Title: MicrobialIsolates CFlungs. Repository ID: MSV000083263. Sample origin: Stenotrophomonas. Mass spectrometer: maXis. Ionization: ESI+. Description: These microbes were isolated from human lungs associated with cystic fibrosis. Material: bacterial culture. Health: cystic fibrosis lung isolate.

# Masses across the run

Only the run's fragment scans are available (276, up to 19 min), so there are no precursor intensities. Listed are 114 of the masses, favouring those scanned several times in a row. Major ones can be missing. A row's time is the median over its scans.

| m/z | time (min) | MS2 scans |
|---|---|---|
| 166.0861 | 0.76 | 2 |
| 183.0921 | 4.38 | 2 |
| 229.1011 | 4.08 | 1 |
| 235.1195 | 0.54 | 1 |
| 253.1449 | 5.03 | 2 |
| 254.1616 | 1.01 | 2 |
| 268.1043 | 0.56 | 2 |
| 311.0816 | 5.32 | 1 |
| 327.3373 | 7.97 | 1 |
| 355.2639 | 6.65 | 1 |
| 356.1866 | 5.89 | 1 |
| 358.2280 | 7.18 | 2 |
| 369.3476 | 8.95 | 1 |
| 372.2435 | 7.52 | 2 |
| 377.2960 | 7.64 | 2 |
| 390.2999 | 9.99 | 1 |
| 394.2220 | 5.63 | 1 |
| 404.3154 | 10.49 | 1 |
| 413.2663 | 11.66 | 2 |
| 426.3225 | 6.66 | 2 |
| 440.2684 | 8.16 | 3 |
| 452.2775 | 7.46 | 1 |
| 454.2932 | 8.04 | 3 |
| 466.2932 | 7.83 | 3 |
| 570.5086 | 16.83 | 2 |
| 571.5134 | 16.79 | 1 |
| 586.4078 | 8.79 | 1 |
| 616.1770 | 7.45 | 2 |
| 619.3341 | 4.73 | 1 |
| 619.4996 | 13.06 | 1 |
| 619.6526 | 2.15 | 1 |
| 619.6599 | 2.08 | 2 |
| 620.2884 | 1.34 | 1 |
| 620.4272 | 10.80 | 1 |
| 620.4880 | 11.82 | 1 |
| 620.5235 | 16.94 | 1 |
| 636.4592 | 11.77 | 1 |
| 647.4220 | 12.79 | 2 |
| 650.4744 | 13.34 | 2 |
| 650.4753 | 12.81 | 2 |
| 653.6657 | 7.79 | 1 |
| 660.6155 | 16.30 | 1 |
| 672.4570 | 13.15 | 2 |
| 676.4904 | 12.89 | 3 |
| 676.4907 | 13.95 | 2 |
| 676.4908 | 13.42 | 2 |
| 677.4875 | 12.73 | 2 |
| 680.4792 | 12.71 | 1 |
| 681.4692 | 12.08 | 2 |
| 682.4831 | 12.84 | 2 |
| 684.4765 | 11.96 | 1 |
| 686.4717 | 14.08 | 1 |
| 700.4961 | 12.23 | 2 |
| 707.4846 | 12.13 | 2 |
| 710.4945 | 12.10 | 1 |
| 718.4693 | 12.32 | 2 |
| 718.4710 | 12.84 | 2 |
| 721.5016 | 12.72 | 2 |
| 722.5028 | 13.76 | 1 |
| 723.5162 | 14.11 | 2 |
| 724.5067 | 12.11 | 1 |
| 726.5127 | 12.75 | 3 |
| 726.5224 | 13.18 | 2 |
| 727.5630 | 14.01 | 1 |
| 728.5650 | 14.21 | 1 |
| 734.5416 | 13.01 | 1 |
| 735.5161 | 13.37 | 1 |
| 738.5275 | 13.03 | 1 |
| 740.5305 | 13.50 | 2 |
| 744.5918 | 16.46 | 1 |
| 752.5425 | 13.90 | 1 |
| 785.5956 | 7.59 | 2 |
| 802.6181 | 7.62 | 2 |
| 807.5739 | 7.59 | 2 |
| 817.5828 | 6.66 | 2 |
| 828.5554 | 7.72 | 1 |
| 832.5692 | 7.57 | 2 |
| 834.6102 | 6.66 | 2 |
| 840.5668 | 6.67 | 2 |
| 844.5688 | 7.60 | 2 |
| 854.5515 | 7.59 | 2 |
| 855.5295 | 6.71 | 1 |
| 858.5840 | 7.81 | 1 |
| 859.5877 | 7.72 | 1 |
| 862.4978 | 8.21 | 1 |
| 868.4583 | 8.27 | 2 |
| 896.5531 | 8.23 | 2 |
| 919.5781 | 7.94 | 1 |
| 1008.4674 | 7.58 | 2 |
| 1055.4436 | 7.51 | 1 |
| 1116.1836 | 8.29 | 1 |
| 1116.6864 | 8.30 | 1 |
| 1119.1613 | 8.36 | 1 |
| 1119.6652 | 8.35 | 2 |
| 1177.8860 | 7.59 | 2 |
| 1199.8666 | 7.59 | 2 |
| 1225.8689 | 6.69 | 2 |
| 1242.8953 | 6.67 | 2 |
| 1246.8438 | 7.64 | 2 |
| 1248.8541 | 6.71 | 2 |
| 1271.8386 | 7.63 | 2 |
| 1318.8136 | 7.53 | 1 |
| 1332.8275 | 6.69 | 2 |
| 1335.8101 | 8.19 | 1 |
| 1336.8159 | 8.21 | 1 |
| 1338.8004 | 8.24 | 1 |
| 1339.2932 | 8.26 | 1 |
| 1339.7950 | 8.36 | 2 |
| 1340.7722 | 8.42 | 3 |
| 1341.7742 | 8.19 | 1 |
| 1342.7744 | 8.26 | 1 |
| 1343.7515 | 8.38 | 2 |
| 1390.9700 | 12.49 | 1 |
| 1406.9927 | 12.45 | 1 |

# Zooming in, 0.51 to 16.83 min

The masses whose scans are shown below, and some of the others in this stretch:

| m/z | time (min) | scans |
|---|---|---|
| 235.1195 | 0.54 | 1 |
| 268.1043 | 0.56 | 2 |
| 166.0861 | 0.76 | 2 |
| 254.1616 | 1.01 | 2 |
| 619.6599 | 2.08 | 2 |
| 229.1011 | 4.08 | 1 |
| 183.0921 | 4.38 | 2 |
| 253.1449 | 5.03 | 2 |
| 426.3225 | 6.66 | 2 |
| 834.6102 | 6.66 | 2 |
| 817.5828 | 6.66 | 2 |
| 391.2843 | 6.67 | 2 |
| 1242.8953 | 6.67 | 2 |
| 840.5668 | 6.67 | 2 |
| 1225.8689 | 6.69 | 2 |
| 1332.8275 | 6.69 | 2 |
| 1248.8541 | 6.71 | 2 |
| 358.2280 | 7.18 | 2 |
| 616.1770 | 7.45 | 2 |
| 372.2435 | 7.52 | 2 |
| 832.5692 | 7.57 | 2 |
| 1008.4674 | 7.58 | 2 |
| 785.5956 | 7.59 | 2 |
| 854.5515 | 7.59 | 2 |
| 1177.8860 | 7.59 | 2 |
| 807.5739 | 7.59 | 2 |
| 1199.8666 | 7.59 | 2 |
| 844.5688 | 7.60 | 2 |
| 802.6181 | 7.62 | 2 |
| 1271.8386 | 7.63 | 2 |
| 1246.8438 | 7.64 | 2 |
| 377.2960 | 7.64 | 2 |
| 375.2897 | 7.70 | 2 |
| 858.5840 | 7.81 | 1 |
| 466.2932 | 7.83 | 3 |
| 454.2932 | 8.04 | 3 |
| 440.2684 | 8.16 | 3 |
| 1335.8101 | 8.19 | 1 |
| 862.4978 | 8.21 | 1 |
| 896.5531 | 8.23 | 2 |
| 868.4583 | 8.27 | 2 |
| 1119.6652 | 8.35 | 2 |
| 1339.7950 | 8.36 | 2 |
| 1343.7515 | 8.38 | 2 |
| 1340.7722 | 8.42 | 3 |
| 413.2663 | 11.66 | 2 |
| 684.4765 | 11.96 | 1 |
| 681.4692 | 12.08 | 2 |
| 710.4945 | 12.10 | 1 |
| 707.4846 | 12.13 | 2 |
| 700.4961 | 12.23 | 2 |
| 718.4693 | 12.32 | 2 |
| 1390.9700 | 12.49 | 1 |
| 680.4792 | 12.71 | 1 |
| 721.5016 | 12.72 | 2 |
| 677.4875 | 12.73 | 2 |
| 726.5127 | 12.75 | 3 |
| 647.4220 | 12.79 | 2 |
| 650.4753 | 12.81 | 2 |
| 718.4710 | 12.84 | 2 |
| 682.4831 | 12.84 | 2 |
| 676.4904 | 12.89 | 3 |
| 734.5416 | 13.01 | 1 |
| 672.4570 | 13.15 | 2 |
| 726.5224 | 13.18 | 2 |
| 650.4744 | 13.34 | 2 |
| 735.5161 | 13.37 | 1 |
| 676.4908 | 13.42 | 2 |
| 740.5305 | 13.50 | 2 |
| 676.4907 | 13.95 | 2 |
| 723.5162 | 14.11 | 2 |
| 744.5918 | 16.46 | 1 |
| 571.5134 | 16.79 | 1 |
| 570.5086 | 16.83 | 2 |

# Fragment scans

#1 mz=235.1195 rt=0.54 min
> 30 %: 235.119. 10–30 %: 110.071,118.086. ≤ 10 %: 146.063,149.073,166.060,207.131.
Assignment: Likely Cyclo(his-pro), O=C1C(Cc2cnc[nH]2)N=C(O)C2CCCN12 (C11H14N4O2, [M+H]+). Likely class: Carboxylic acids and derivatives.
Assigned peaks:
- 235.119 = C11H15N4O2+ (precursor)
- 118.086 = C5H12NO2+
- 110.071 = C5H8N3+ histidine immonium
Candidates for C11H14N4O2 [M+H]+, with the chance of each:
- 71% Cyclo(his-pro), O=C1C(Cc2cnc[nH]2)N=C(O)C2CCCN12
- 29% not listed

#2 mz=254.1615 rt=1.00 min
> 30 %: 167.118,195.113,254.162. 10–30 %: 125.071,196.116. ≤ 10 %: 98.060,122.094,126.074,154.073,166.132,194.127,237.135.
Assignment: Tentatively Verpacamide A, NC(N)=NCCCC1NC(=O)C2CCCN2C1=O or a related isomer (C11H19N5O2, [M+H]+). Likely class: Carboxylic acids and derivatives.
Assigned peaks:
- 254.162 = C11H20N5O2+ (precursor)
- 237.135 = C11H17N4O2+ (loss of NH3)
- 195.113 = C10H15N2O2+ (loss of CH5N3)
- 167.118 = C9H15N2O+ (loss of C2H5N3O)
- 125.071 = C6H9N2O+
- 98.060 = C5H8NO+

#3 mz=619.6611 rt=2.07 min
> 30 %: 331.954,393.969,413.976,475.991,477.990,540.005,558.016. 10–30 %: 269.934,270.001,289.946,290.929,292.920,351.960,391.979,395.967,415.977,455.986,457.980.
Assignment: Likely inorganic or metal-containing ion.

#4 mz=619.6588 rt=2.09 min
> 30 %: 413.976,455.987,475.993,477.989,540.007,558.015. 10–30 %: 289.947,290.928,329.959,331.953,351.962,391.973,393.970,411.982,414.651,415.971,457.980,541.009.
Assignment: Likely inorganic or metal-containing ion.

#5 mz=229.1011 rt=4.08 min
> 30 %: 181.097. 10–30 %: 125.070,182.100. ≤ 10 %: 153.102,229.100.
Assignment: Tentatively cyclo(methionylpropyl), CSCCC1NC(=O)C2CCCN2C1=O or a related isomer (C10H16N2O2S, [M+H]+).
Assigned peaks:
- 229.100 = C10H17N2O2S+ (precursor)
- 181.097 = C9H13N2O2+ (loss of CH4S)
- 153.102 = C8H13N2O+ (loss of C2H4OS)

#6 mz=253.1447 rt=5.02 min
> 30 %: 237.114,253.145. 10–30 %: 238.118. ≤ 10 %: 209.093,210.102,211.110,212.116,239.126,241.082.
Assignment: [M+H]+ of C15H16N4; best candidate, uncertain: Neutral Red Base, Cc1cc2nc3ccc(N(C)C)cc3nc2cc1N.
Assigned peaks:
- 253.145 = C15H17N4+ (precursor)
- 237.114 = C14H13N4+ (loss of CH4)
- 210.102 = C13H12N3+ (loss of C2H5N)
Candidates, with the chance of each:
- 70% Neutral Red Base, Cc1cc2nc3ccc(N(C)C)cc3nc2cc1N as [M+H]+
- 8% 2-N,2-N,10-trimethylphenazin-10-ium-2,8-diamine, CN(C)c1ccc2nc3ccc(N)cc3[n+](C)c2c1 as [M]+
- 22% not listed

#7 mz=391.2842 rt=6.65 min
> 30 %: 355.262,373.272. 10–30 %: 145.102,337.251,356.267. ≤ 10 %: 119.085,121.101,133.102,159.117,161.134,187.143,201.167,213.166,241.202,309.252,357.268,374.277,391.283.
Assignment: Likely cholic acid, CC(CCC(=O)O)C1CCC2C3C(O)CC4CC(O)CCC4(C)C3CC(O)C12C or a close isomer (C24H40O5, [M+H-H2O]+). Likely class: Steroids and steroid derivatives.
Assigned peaks:
- 391.283 = C24H39O4+ (precursor)
- 373.272 = C24H37O3+ (loss of H2O)
- 355.262 = C24H35O2+ (loss of 2 H2O)
- 337.251 = C24H33O+ (loss of 3 H2O)
- 159.117 = C12H15+
- 145.102 = C11H13+
- 133.102 = C10H13+
- 121.101 = C9H13+
- 119.085 = C9H11+
Candidates, with the chance of each:
- 36% cholic acid, CC(CCC(=O)O)C1CCC2C3C(O)CC4CC(O)CCC4(C)C3CC(O)C12C as [M+H-H2O]+
- 4% CC(CCC(=O)O)C1CCC2C3CCC4CC(O)CCC4(C)C34OC4CC12C as [M+H]+
- 4% 3beta-Hydroxy-11-oxo-5beta-cholan-24-oic Acid, CC(CCC(=O)O)C1CCC2C3CCC4CC(O)CCC4(C)C3C(=O)CC12C as [M+H]+
- 4% CC(CCC(=O)O)C1CCC2C3C(O)CC4CC(O)CCC4(C)C3C(O)CC12C as [M+H-H2O]+
- 4% 3alpha,12alpha,15alpha-Trihydroxy-5beta-cholan-24-oic Acid, CC(CCC(=O)O)C1CC(O)C2C3CCC4CC(O)CCC4(C)C3CC(O)C12C as [M+H-H2O]+
- 48% not listed

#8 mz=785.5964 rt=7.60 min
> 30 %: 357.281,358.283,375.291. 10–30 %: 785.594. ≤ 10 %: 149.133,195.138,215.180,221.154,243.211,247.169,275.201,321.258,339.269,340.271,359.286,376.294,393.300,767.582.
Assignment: Composition C48H81O8+; not identified further.

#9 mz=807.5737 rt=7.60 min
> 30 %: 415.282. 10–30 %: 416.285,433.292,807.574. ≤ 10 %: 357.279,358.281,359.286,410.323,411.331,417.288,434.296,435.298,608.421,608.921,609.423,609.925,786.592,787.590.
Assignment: Composition C48H80NaO8+; not identified further. This scan alone may not settle the call.
Assigned peaks:
- 807.574 = C48H80NaO8+ (precursor)
- 357.279 = C24H37O2+

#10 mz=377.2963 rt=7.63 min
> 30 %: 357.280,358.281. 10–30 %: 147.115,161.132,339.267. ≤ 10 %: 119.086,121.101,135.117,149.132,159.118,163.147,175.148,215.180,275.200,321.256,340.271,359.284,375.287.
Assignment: Ion formula probably C24H39O3+. What was isolated is the M+2 isotope of that ion.

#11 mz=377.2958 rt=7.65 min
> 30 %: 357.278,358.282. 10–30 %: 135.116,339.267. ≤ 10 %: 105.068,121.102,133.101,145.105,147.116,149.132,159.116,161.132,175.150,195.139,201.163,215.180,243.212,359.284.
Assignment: Ion formula probably C24H39O3+. What was isolated is the M+2 isotope of that ion.

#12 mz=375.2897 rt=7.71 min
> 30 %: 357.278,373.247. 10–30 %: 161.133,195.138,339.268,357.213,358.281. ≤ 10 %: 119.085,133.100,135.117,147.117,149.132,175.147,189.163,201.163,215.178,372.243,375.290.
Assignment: Composition C24H39O3+; not identified further.

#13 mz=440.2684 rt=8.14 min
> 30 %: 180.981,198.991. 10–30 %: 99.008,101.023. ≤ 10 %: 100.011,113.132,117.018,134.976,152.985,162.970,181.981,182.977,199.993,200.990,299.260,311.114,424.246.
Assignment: [M+NH4]+ of C20H38O7S; best candidate, uncertain: Docusate, CCCCC(CC)COC(=O)CC(C(=O)OCC(CC)CCCC)S(=O)(=O)O. Likely class: Fatty Acyls.
Assigned peaks:
- 311.114 = C12H23O7S+
- 198.991 = C4H7O7S+
- 180.981 = C4H5O6S+
- 162.970 = C4H3O5S+
- 134.976 = C3H3O4S+
- 117.018 = C4H5O4+
- 113.132 = C8H17+
- 101.023 = C4H5O3+
- 99.008 = C4H3O3+
Candidates for C20H38O7S [M+NH4]+, with the chance of each:
- 64% Docusate, CCCCC(CC)COC(=O)CC(C(=O)OCC(CC)CCCC)S(=O)(=O)O
- 4% 1,4-di(octan-3-yloxy)-1,4-dioxobutane-2-sulfonic acid, CCCCCC(CC)OC(=O)CC(C(=O)OC(CC)CCCCC)S(=O)(=O)O
- 3% 1,4-dioctoxy-1,4-dioxobutane-2-sulfonic acid, CCCCCCCCOC(=O)CC(C(=O)OCCCCCCCC)S(=O)(=O)O
- 29% not listed

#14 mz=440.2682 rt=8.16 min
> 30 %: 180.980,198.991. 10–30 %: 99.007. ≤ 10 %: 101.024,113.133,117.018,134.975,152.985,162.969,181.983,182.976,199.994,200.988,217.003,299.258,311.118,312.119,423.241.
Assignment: [M+NH4]+ of C20H38O7S; best candidate, uncertain: Docusate, CCCCC(CC)COC(=O)CC(C(=O)OCC(CC)CCCC)S(=O)(=O)O. Likely class: Fatty Acyls.
Assigned peaks:
- 311.118 = C12H23O7S+
- 198.991 = C4H7O7S+
- 180.980 = C4H5O6S+
- 134.975 = C3H3O4S+
- 117.018 = C4H5O4+
- 113.133 = C8H17+
- 101.024 = C4H5O3+
- 99.007 = C4H3O3+
Candidates for C20H38O7S [M+NH4]+, with the chance of each:
- 64% Docusate, CCCCC(CC)COC(=O)CC(C(=O)OCC(CC)CCCC)S(=O)(=O)O
- 4% 1,4-di(octan-3-yloxy)-1,4-dioxobutane-2-sulfonic acid, CCCCCC(CC)OC(=O)CC(C(=O)OC(CC)CCCCC)S(=O)(=O)O
- 3% 1,4-dioctoxy-1,4-dioxobutane-2-sulfonic acid, CCCCCCCCOC(=O)CC(C(=O)OCCCCCCCC)S(=O)(=O)O
- 29% not listed

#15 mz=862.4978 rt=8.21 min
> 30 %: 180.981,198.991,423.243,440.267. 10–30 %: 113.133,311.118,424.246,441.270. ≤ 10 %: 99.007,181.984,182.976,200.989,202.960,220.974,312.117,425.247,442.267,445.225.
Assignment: Appears at about the same time as scan 13, and the two masses fit one molecule, C20H38O7S, as [M+NH4]+ there and [2M+NH4]+ here. [2M+NH4]+ of C20H38O7S; best candidate, uncertain: Docusate, CCCCC(CC)COC(=O)CC(C(=O)OCC(CC)CCCC)S(=O)(=O)O. Another ion of the same compound would help confirm this.
Assigned peaks:
- 311.118 = C15H21NO4S+•
- 220.974 = C6H5O7S+
- 200.989 = C4H9O5S2+
- 198.991 = C4H7O7S+
- 180.981 = C4H5O6S+
- 113.133 = C8H17+
- 99.007 = C4H3O3+

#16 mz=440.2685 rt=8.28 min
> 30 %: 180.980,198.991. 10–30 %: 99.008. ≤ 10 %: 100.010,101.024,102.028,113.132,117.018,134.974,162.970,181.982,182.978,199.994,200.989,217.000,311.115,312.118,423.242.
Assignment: [M+NH4]+ of C20H38O7S; best candidate, uncertain: Docusate, CCCCC(CC)COC(=O)CC(C(=O)OCC(CC)CCCC)S(=O)(=O)O. Likely class: Fatty Acyls.
Assigned peaks:
- 311.115 = C12H23O7S+
- 198.991 = C4H7O7S+
- 180.980 = C4H5O6S+
- 134.974 = C3H3O4S+
- 117.018 = C4H5O4+
- 113.132 = C8H17+
- 101.024 = C4H5O3+
- 99.008 = C4H3O3+
Candidates for C20H38O7S [M+NH4]+, with the chance of each:
- 64% Docusate, CCCCC(CC)COC(=O)CC(C(=O)OCC(CC)CCCC)S(=O)(=O)O
- 4% 1,4-di(octan-3-yloxy)-1,4-dioxobutane-2-sulfonic acid, CCCCCC(CC)OC(=O)CC(C(=O)OC(CC)CCCCC)S(=O)(=O)O
- 3% 1,4-dioctoxy-1,4-dioxobutane-2-sulfonic acid, CCCCCCCCOC(=O)CC(C(=O)OCCCCCCCC)S(=O)(=O)O
- 29% not listed

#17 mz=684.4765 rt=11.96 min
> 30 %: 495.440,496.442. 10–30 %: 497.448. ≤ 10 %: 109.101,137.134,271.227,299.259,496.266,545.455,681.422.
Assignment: Ion formula probably C34H71NO10P+.
Assigned peaks:
- 495.440 = C31H59O4+
- 299.259 = C18H35O3+
- 271.227 = C16H31O3+
- 109.101 = C8H13+

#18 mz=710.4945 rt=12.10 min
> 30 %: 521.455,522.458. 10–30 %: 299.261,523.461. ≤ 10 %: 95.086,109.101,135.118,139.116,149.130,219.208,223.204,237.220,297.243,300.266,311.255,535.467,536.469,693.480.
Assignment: PG 30:1, C36H69O10P, [M+NH4]+; phosphatidylglycerol (or its isomer BMP) by its class-specific fragments.
Assigned peaks:
- 521.455 = C33H61O4+
- 299.261 = C21H33N+•
- 297.243 = C18H33O3+
- 135.118 = C10H15+
- 109.101 = C8H13+

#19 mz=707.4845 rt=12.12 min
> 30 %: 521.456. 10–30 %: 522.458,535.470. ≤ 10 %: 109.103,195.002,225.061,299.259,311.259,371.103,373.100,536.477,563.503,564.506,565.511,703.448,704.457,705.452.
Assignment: Ion formula probably C37H72O10P+.
Assigned peaks:
- 563.503 = C36H67O4+
- 535.470 = C34H63O4+
- 521.456 = C33H61O4+

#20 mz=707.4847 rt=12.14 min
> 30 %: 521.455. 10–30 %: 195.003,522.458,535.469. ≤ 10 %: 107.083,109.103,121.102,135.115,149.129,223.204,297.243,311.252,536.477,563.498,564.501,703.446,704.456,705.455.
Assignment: Ion formula probably C37H72O10P+.
Assigned peaks:
- 535.469 = C34H63O4+
- 521.455 = C33H61O4+
- 297.243 = C18H33O3+

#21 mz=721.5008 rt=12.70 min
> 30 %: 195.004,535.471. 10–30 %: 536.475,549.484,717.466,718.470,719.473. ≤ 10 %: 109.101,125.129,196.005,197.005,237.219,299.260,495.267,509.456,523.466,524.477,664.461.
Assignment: Ion C38H74O10P+, likely [M+H]+ of C38H73O10P; structure open.
Assigned peaks:
- 549.484 = C35H65O4+
- 535.471 = C34H63O4+
- 509.456 = C32H61O4+
- 299.260 = C18H35O3+
- 195.004 = C5H8O6P+
- 109.101 = C8H13+

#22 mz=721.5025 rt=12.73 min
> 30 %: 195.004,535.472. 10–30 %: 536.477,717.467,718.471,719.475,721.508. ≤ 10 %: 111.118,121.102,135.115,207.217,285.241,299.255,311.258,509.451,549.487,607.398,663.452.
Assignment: Ion C38H74O10P+, likely [M+H]+ of C38H73O10P; structure open.
Assigned peaks:
- 721.508 = C38H74O10P+ (precursor)
- 607.398 = C31H60O9P+
- 549.487 = C35H65O4+
- 535.472 = C34H63O4+
- 311.258 = C19H35O3+
- 285.241 = C17H33O3+
- 121.102 = C9H13+

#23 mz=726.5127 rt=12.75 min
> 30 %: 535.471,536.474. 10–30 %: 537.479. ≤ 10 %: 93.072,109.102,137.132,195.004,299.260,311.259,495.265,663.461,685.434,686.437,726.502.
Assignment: Ion formula probably C40H73NO8P+. This scan alone may not settle the call.
Assigned peaks:
- 726.502 = C40H73NO8P+ (precursor)
- 535.471 = C34H63O4+
- 311.259 = C19H35O3+
- 195.004 = C5H8O6P+
- 137.132 = C10H17+
- 109.102 = C8H13+

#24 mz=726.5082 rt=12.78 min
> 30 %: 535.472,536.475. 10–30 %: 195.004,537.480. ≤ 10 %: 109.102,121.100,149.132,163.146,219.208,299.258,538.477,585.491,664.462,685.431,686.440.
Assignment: Ion formula probably C40H73NO8P+.
Assigned peaks:
- 585.491 = C38H65O4+
- 535.472 = C34H63O4+
- 299.258 = C18H35O3+
- 195.004 = C5H8O6P+
- 149.132 = C11H17+
- 109.102 = C8H13+

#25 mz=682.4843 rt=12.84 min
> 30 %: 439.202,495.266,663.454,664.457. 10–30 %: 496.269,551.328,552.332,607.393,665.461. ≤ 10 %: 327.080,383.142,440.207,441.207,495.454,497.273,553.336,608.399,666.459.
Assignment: [M+NH4]+ of C42H63O4P; best candidate, uncertain: Tris(2,4-di-tert-butylphenyl)phosphate, CC(C)(C)c1ccc(OP(=O)(Oc2ccc(C(C)(C)C)cc2C(C)(C)C)Oc2ccc(C(C)(C)C)cc2C(C)(C)C)c(C(C)(C)C)c1. What was isolated is the M+2 isotope of that ion.

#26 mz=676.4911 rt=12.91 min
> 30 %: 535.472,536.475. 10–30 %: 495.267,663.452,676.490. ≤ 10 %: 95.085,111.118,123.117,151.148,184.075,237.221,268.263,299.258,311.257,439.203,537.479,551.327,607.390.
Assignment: phosphatidylethanolamine; PE 31:1; C36H70NO8P; [M+H]+. Only the total of carbons and double bonds is known.
Assigned peaks:
- 676.490 = C36H71NO8P+ (precursor)
- 535.472 = C34H63O4+
- 299.258 = C18H35O3+
- 268.263 = C17H34NO+
- 237.221 = C16H29O+

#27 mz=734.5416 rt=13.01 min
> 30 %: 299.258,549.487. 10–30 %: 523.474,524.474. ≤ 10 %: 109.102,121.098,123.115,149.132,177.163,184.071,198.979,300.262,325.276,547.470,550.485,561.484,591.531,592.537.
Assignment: Small ions: 149.132 C11H17+, 109.102 C8H13+. No confident formula. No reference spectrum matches.

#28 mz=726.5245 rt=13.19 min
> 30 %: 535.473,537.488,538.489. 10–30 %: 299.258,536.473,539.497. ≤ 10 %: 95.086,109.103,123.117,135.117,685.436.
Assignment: Level 3: PG 31:0 | C37H73O10P | [M+NH4]+. Only the total of carbons and double bonds is known.
Assigned peaks:
- 537.488 = C34H65O4+
- 535.473 = C34H63O4+
- 299.258 = C18H35O3+
- 135.117 = C10H15+
- 123.117 = C9H15+
- 95.086 = C7H11+

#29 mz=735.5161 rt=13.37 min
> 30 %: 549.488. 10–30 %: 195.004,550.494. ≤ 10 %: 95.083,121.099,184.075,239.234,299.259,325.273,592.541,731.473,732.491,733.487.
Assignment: Ion formula probably C39H76O10P+.
Assigned peaks:
- 549.488 = C35H65O4+
- 325.273 = C20H37O3+
- 299.259 = C18H35O3+
- 195.004 = C5H8O6P+

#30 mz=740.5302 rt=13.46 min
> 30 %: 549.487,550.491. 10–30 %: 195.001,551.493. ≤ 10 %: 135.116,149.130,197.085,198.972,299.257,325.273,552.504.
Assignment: Small ions: 135.116 C10H15+. Formula candidates: C39H75NNaO10+, score 0.12. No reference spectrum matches.

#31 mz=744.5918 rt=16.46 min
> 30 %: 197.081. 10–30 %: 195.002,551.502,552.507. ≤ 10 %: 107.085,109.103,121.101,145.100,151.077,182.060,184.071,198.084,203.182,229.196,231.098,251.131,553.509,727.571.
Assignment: Small ions: 121.101 C9H13+, 107.085 C8H11+. No confident formula. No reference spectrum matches.

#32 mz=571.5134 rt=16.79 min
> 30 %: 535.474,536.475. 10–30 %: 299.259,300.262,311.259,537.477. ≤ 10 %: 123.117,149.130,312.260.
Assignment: Ion formula probably C34H68NO5+.

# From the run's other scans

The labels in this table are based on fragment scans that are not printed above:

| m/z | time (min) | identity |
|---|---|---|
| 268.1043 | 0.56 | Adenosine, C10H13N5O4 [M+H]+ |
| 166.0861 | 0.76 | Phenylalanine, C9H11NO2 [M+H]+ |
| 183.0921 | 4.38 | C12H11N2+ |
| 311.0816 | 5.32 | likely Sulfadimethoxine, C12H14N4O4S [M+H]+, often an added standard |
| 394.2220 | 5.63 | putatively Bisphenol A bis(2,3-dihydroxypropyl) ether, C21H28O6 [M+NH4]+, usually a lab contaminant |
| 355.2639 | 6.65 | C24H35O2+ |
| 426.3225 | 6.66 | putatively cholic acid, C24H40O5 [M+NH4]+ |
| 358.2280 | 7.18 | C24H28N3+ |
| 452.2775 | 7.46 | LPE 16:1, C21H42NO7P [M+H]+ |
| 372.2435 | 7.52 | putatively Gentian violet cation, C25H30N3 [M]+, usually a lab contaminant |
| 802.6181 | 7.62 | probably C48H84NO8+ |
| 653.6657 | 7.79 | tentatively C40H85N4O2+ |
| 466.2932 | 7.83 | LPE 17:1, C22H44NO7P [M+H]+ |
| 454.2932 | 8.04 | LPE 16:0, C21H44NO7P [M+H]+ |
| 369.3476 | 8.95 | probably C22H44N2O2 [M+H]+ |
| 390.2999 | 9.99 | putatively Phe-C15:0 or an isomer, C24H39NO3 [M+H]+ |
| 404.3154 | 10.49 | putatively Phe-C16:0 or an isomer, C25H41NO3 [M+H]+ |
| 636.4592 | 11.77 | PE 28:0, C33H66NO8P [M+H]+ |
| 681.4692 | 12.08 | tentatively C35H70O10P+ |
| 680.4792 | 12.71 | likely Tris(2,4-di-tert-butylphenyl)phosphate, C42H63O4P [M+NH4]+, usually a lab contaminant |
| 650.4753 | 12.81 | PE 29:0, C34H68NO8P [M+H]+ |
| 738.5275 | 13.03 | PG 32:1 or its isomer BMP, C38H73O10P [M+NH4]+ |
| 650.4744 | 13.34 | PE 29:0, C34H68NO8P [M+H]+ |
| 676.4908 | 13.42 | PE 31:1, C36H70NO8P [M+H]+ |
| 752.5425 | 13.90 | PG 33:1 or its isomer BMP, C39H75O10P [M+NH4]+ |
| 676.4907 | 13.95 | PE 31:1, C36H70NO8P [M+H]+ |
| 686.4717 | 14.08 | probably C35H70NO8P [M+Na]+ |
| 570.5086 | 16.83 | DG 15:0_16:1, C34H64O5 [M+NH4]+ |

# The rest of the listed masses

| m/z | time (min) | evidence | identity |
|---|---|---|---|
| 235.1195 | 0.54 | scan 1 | likely Cyclo(his-pro), C11H14N4O2 [M+H]+ |
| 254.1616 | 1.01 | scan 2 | tentatively Verpacamide A or an isomer, C11H19N5O2 [M+H]+ |
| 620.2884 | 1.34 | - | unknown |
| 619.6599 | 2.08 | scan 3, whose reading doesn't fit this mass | unknown |
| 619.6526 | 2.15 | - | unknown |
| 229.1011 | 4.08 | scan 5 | tentatively cyclo(methionylpropyl) or an isomer, C10H16N2O2S [M+H]+ |
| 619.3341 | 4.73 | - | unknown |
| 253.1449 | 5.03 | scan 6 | tentatively Neutral Red Base, C15H16N4 [M+H]+, usually a lab contaminant |
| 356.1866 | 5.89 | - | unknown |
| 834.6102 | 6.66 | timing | probably [2M+NH4]+ of the molecule that gives 426.3225 (putatively cholic acid) |
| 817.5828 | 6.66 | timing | probably [2M+H]+ of the molecule that gives 426.3225 (putatively cholic acid) |
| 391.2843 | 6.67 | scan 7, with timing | probably [M+H-H2O]+ of the molecule that gives 426.3225 (putatively cholic acid) |
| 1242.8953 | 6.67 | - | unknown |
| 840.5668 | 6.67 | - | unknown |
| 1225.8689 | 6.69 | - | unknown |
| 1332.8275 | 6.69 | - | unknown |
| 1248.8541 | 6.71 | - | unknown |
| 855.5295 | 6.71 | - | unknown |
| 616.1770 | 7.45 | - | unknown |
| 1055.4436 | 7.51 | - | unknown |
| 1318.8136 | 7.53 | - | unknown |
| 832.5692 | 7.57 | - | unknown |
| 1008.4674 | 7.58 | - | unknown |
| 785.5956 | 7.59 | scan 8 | probably C48H81O8+ |
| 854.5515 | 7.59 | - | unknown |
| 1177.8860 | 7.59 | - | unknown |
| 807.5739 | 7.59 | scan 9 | probably C48H80NaO8+ |
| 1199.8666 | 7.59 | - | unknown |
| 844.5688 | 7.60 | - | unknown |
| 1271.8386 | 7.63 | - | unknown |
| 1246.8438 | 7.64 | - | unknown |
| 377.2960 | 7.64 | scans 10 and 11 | perhaps an isotope peak of C24H39O3+ |
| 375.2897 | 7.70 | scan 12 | probably C24H39O3+ |
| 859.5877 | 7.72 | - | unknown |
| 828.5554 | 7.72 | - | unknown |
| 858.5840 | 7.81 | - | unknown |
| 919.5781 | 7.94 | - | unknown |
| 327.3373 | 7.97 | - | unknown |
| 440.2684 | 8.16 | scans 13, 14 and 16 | tentatively Docusate, C20H38O7S [M+NH4]+, usually a lab contaminant |
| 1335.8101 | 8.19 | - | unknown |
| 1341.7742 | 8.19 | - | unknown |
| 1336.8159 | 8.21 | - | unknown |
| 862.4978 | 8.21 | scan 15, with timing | probably [2M+NH4]+ of the molecule that gives 440.2684 (tentatively Docusate), usually a lab contaminant |
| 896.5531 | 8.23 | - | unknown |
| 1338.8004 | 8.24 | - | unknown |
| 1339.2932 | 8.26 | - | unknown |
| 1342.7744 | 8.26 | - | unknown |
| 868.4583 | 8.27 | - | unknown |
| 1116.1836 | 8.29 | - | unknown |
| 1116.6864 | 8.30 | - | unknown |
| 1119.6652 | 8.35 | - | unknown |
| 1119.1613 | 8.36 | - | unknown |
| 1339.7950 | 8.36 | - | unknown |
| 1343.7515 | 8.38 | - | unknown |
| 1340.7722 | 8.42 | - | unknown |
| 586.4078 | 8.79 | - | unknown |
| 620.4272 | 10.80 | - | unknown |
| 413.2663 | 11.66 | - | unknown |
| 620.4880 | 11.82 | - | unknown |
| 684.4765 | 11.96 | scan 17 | tentatively C34H71NO10P+ |
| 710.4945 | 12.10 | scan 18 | PG 30:1 or its isomer BMP, C36H69O10P [M+NH4]+ |
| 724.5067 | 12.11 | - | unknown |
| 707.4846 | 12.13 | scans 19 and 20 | tentatively C37H72O10P+ |
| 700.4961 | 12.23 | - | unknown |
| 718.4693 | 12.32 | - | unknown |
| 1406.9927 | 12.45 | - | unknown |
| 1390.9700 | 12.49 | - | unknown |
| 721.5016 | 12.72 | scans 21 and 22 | probably C38H73O10P [M+H]+ |
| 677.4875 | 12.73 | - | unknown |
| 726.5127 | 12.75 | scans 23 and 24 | tentatively C40H73NO8P+ |
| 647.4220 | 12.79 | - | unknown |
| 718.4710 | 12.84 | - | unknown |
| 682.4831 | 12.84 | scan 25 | perhaps an isotope peak of C42H67NO4P+ |
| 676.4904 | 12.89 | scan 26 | PE 31:1, C36H70NO8P [M+H]+ |
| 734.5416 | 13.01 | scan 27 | unknown |
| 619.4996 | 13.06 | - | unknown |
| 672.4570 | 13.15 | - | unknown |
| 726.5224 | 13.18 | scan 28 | PG 31:0 or its isomer BMP, C37H73O10P [M+NH4]+ |
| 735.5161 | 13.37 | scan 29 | tentatively C39H76O10P+ |
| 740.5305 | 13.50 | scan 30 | unknown |
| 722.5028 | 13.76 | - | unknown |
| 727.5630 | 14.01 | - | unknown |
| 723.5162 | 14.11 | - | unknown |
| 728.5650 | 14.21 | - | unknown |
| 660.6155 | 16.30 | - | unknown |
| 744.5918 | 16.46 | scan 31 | unknown |
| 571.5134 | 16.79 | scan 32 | perhaps an isotope peak of C34H68NO5+ |
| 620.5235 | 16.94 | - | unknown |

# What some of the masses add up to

- At 6.66 min, 4 masses probably come from one molecule, putatively cholic acid (C24H40O5): 426.3225 [M+NH4]+, 391.2843 [M+H-H2O]+, 817.5828 [2M+H]+ and 834.6102 [2M+NH4]+.
- At 8.16 min, 2 masses probably come from one molecule, tentatively Docusate (C20H38O7S), usually a lab contaminant: 440.2684 [M+NH4]+ and 862.4978 [2M+NH4]+.